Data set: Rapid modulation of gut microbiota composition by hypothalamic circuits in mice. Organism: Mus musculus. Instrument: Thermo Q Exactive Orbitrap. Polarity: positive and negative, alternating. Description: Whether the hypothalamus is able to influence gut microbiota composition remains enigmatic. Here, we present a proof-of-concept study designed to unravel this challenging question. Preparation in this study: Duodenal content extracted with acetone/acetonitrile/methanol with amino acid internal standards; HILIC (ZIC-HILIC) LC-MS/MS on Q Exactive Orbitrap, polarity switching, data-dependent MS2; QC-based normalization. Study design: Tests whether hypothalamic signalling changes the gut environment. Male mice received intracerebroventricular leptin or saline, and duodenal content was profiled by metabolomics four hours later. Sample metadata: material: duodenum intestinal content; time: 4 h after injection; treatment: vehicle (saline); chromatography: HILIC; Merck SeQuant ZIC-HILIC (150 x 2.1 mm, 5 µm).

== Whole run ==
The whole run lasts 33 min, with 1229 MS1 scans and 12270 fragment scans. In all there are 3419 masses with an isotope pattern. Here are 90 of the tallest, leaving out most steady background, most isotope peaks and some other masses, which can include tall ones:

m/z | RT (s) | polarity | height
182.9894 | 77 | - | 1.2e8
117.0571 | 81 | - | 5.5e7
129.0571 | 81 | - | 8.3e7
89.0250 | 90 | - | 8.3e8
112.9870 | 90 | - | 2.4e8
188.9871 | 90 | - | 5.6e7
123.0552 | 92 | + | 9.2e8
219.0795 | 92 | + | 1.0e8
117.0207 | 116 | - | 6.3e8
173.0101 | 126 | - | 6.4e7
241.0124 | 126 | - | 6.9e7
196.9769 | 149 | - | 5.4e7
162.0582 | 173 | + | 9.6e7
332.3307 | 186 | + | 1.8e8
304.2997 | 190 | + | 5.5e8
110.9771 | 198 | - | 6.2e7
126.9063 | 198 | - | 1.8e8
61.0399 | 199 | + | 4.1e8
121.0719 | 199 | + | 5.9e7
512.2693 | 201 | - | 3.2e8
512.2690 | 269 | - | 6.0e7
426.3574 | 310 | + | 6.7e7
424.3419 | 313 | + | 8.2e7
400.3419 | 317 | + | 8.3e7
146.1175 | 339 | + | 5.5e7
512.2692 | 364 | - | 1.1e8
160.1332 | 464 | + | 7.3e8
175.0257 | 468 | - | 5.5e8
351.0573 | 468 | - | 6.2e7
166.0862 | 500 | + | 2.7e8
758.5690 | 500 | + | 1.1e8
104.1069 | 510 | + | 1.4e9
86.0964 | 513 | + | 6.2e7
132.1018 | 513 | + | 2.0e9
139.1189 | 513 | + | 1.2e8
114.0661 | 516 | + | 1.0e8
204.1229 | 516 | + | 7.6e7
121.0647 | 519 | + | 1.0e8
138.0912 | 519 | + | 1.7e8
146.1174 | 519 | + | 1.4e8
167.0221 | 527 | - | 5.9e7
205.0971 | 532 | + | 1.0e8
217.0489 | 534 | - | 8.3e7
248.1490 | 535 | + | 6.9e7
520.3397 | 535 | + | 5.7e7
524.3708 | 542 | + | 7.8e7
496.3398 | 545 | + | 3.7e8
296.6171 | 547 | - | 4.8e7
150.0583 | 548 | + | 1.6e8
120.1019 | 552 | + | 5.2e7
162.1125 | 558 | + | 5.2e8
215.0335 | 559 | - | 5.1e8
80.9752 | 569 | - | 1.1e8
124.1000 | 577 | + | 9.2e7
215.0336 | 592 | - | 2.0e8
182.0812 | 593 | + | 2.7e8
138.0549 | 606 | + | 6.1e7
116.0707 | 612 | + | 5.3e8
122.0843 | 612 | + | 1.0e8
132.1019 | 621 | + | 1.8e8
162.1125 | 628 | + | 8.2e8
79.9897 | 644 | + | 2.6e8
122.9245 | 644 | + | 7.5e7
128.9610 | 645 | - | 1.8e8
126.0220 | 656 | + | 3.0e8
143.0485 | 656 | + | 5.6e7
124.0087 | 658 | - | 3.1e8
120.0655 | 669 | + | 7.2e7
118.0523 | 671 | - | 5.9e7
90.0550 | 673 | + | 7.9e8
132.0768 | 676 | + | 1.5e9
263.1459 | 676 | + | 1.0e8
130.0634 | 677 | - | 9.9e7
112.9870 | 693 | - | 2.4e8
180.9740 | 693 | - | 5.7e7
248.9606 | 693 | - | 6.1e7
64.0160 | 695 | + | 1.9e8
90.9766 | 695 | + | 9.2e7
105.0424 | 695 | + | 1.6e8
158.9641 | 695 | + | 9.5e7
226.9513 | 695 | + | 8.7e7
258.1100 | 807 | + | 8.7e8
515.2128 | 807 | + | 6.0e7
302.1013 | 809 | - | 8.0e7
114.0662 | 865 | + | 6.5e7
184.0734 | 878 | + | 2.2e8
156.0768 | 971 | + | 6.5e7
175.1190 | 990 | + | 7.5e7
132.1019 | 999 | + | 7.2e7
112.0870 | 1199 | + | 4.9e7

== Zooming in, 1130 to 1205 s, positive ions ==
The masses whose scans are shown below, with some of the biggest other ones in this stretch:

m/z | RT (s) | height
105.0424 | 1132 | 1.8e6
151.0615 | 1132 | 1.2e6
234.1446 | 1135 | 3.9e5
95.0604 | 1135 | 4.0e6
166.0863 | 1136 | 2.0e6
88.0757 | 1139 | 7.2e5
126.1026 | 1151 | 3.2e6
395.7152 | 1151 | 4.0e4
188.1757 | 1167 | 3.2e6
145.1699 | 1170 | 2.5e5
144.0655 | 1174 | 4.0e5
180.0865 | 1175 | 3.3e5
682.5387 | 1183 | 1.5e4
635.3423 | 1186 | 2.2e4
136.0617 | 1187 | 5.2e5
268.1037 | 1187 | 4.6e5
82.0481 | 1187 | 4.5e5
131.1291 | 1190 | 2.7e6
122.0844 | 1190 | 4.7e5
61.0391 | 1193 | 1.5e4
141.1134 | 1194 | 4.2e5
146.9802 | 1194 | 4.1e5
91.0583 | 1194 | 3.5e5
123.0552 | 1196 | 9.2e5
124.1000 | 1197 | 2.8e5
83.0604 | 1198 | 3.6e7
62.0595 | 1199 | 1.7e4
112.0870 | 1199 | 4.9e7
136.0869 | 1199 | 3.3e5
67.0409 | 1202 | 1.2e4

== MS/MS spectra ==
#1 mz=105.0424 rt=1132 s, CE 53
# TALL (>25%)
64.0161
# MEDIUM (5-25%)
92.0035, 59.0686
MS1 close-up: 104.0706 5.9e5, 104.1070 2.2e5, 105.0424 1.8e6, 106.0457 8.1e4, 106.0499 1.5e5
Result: The ion is C4H6N2Na+. Another ion of the same compound would help confirm this.
Fragment ions: 64.0161: C2H3NNa+ (C2H3N lost)

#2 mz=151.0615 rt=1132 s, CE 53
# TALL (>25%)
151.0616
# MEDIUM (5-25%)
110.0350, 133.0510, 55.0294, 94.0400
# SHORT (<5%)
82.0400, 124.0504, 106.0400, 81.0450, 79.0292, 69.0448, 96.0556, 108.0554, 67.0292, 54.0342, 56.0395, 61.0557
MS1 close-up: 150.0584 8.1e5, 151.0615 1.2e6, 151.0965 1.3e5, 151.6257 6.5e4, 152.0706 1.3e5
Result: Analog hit: Hypoxanthine | O=c1[nH]cnc2[nH]cnc12 | [M+H]+ | delta +14.0157 | +CH2. So [M+H]+ of C6H6N4O. Reads as one more CH2 (methylated form or homolog). Treat the relationship as a lead only.
Fragment ions: 54.0342: C3H4N+ (C3H3N3O lost); 55.0294: C2H3N2+ (C4H4N2O lost); 67.0292: C3H3N2+ (C3H4N2O lost); 69.0448: C3H5N2+ (C3H2N2O lost); 79.0292: C4H3N2+ (C2H4N2O lost); 81.0450: C4H5N2+ (C2H2N2O lost); 82.0400: C3H4N3+ (C3H3NO lost); 94.0400: C4H4N3+ (C2H3NO lost); 96.0556: C4H6N3+ (C2HNO lost); 106.0400: C5H4N3+ (CH3NO lost); 108.0554: C5H6N3+ (HNCO lost); 110.0350: C4H4N3O+ (C2H3N lost); 124.0504: C5H6N3O+ (HCN lost); 133.0510: C6H5N4+ (H2O lost); 151.0616: C6H7N4O+ precursor

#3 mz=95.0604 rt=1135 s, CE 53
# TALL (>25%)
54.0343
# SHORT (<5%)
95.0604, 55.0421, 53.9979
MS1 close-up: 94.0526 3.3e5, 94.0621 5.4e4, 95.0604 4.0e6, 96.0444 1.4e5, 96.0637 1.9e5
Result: The ion is C5H7N2+.
Fragment ions: 54.0343: C3H4N+ (C2H3N lost); 95.0604: C5H7N2+ precursor

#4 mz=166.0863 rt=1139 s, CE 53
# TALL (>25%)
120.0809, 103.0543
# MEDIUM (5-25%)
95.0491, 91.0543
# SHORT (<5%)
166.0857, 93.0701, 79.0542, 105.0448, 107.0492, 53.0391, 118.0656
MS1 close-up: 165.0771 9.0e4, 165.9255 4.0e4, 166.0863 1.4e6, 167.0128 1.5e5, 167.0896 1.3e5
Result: Neutral formula C9H11NO2 ([M+H]+); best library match Phenylalanine, SMILES NC(Cc1ccccc1)C(=O)O. Belongs to Organic acids and derivatives > Carboxylic acids and derivatives.
Fragment ions: 53.0391: C4H5+; 79.0542: C6H7+ (C3H5NO2 lost); 91.0543: C7H7+ benzyl/tropylium; 93.0701: C7H9+ (C2H3NO2 lost); 95.0491: C6H7O+ (C3H5NO lost); 103.0543: C8H7+ (CH5NO2 lost); 107.0492: C7H7O+ (C2H5NO lost); 118.0656: C8H8N+ (CH4O2 lost); 120.0809: C8H10N+ phenylalanine immonium; 166.0857: C9H12NO2+ precursor

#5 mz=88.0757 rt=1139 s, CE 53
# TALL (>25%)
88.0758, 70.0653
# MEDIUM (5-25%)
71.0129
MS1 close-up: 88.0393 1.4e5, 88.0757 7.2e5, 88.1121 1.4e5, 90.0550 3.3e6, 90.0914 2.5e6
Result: Ion C4H10NO+, likely [M+H]+ of C4H9NO; structure open.
Chance of each structure for C4H9NO [M+H]+: 2-(1-Aziridinyl)ethanol, OCCN1CC1 (15%); pyrrolidin-3-ol, OC1CCNC1 (6%); Morpholine, C1COCCN1 (6%); 3-aminobutan-2-one, CC(=O)C(C)N (4%); other (69%)
Fragment ions: 70.0653: C4H8N+ (H2O lost); 88.0758: C4H10NO+ precursor

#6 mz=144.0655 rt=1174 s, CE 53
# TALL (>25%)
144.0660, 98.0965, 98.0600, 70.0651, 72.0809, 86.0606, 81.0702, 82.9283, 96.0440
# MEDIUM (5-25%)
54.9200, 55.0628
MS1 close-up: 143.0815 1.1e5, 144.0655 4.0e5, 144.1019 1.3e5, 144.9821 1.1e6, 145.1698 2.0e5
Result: The ion is C6H10NO3+.
Fragment ions: 70.0651: C4H8N+ (C2H2O3 lost); 72.0809: C4H10N+ (C2O3 lost); 86.0606: C4H8NO+ (C2H2O2 lost); 96.0440: C5H6NO+ (CH4O2 lost); 98.0600: C5H8NO+ (CH2O2 lost); 144.0660: C6H10NO3+ precursor

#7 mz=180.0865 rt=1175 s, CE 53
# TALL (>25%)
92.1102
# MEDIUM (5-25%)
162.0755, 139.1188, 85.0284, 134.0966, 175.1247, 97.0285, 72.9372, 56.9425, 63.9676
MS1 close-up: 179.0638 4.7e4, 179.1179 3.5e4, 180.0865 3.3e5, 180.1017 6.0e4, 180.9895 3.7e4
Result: The ion is C6H14NO5+. Much of the strong signal is not assigned to this ion.

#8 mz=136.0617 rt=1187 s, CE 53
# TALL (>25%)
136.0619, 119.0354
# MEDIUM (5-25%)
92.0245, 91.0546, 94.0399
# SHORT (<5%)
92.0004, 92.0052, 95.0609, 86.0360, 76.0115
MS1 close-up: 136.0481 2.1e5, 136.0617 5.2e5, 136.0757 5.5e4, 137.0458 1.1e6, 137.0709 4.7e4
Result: The ion is C5H6N5+. This scan alone may not settle the call.
Fragment ions: 92.0245: C4H2N3+ (CH4N2 lost); 94.0399: C4H4N3+ (CH2N2 lost); 119.0354: C5H3N4+ (NH3 lost); 136.0619: C5H6N5+ precursor

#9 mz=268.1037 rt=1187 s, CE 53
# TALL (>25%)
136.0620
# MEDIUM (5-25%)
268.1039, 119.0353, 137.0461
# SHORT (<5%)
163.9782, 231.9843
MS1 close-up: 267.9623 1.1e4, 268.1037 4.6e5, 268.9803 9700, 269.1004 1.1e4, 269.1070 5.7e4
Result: [M+H]+ of C10H13N5O4, probably Adenosine, Nc1ncnc2c1ncn2C1OC(CO)C(O)C1O. Class: Purine nucleosides.
Chance of each structure for C10H13N5O4 [M+H]+: Adenosine, Nc1ncnc2c1ncn2C1OC(CO)C(O)C1O (84%); other (16%)
Fragment ions: 119.0353: C5H3N4+; 136.0620: C5H6N5+ protonated adenine; 137.0461: C5H5N4O+; 268.1039: C10H14N5O4+ precursor

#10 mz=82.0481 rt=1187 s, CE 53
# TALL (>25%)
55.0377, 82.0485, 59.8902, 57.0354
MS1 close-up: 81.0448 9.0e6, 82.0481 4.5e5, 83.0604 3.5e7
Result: The ion is C4H5N2+. The selected precursor is its M+1 isotope peak.

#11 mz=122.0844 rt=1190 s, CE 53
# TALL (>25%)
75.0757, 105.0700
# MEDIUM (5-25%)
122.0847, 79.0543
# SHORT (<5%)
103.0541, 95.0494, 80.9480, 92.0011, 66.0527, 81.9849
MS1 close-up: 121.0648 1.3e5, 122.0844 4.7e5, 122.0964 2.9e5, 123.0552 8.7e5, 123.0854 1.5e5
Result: Low-mass fragments fit 79.0543 C6H7+. Formula: undetermined. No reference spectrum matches.

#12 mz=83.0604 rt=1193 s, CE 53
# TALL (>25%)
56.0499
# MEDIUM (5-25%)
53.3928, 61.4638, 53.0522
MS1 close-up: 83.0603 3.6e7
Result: Ion C4H7N2+, likely [M+H]+ of C4H6N2; structure open.
Chance of each structure for C4H6N2 [M+H]+: Fomepizole, Cc1cn[nH]c1 (11%); 1-Methylimidazole, Cn1ccnc1 (5%); other (84%)
Fragment ions: 56.0499: C3H6N+ (HCN lost)

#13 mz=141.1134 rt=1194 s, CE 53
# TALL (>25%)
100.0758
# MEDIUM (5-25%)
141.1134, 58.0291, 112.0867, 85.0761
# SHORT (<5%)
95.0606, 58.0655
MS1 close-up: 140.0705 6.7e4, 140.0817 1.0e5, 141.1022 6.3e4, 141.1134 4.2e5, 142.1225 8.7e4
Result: The ion is C6H13N4+.

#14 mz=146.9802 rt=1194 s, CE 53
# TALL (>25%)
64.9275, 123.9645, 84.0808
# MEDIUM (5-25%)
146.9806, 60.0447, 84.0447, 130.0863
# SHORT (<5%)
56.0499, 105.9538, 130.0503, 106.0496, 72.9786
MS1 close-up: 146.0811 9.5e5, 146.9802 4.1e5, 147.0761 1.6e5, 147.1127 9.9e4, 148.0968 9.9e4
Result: Likely inorganic or metal-containing ion.

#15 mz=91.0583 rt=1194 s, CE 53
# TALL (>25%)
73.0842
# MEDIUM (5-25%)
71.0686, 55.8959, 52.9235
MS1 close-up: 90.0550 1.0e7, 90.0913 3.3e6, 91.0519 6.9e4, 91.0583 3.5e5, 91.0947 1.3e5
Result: The ion is C3H8NO2+. The selected precursor is its M+1 isotope peak.

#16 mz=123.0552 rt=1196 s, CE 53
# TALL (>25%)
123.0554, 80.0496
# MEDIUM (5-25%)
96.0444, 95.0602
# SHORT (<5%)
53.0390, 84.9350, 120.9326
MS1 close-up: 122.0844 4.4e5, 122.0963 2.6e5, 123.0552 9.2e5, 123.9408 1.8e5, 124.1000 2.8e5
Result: [M+H]+ of C6H6N2O, probably Nicotinamide, NC(=O)c1cccnc1. Class: Pyridines and derivatives.
Chance of each structure for C6H6N2O [M+H]+: Nicotinamide, NC(=O)c1cccnc1 (89%); Isonicotinamide, NC(=O)c1ccncc1 (4%); other (7%)
Fragment ions: 53.0390: C4H5+ (C2H2N2O lost); 80.0496: C5H6N+ (HNCO lost); 95.0602: C5H7N2+ (CO lost); 96.0444: C5H6NO+ (HCN lost); 123.0554: C6H7N2O+ precursor

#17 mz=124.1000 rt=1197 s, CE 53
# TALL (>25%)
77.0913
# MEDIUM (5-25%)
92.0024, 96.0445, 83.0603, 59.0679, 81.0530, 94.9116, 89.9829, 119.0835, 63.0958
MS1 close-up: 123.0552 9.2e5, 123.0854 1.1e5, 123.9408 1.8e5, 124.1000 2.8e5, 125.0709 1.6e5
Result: Low-mass fragments fit 83.0603 C4H7N2+. Formula: undetermined. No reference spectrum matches. The spectrum may be mixed.

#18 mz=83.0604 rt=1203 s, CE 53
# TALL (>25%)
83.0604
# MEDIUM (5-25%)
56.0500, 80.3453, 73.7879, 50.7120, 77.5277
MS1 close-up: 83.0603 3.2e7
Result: The ion is C4H7N2+. This scan alone may not settle the call.

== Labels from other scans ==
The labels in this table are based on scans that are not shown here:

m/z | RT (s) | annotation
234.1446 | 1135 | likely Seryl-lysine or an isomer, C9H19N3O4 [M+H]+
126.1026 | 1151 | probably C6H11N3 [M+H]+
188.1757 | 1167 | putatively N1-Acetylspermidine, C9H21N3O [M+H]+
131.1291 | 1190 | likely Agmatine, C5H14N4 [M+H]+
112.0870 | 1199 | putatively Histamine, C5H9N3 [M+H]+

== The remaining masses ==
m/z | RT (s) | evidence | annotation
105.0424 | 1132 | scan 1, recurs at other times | probably C4H6N2Na+ (perhaps background, or a peak's tail)
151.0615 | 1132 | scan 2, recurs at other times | probably C6H6N4O [M+H]+ (perhaps background, or a peak's tail)
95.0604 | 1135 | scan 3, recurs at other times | C5H7N2+ (perhaps background, or a peak's tail)
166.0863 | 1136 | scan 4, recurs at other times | putatively Phenylalanine, C9H11NO2 [M+H]+ (perhaps background, or a peak's tail)
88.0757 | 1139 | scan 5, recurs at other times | probably C4H9NO [M+H]+ (perhaps background, or a peak's tail)
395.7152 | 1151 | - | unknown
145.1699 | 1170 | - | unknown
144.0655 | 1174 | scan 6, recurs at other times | C6H10NO3+ (perhaps background, or a peak's tail)
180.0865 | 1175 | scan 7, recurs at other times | probably C6H14NO5+ (the spectrum may be mixed) (perhaps background, or a peak's tail)
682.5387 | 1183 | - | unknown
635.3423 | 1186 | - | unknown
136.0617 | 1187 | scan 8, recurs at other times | probably C5H6N5+ (perhaps background, or a peak's tail)
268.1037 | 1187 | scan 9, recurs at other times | likely Adenosine, C10H13N5O4 [M+H]+ (perhaps background, or a peak's tail)
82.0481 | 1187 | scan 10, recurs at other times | perhaps an isotope peak of C4H5N2+ (perhaps background, or a peak's tail)
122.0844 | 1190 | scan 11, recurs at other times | unknown (perhaps background, or a peak's tail)
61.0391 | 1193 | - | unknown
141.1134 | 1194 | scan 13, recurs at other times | probably C6H13N4+ (perhaps background, or a peak's tail)
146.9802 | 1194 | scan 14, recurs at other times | probably an inorganic or metal-containing ion (perhaps background, or a peak's tail)
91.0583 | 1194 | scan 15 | perhaps an isotope peak of C3H8NO2+
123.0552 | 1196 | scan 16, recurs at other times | likely Nicotinamide, C6H6N2O [M+H]+ (perhaps background, or a peak's tail)
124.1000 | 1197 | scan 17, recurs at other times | unknown (perhaps background, or a peak's tail)
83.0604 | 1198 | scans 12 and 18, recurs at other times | probably C4H6N2 [M+H]+ (perhaps background, or a peak's tail)
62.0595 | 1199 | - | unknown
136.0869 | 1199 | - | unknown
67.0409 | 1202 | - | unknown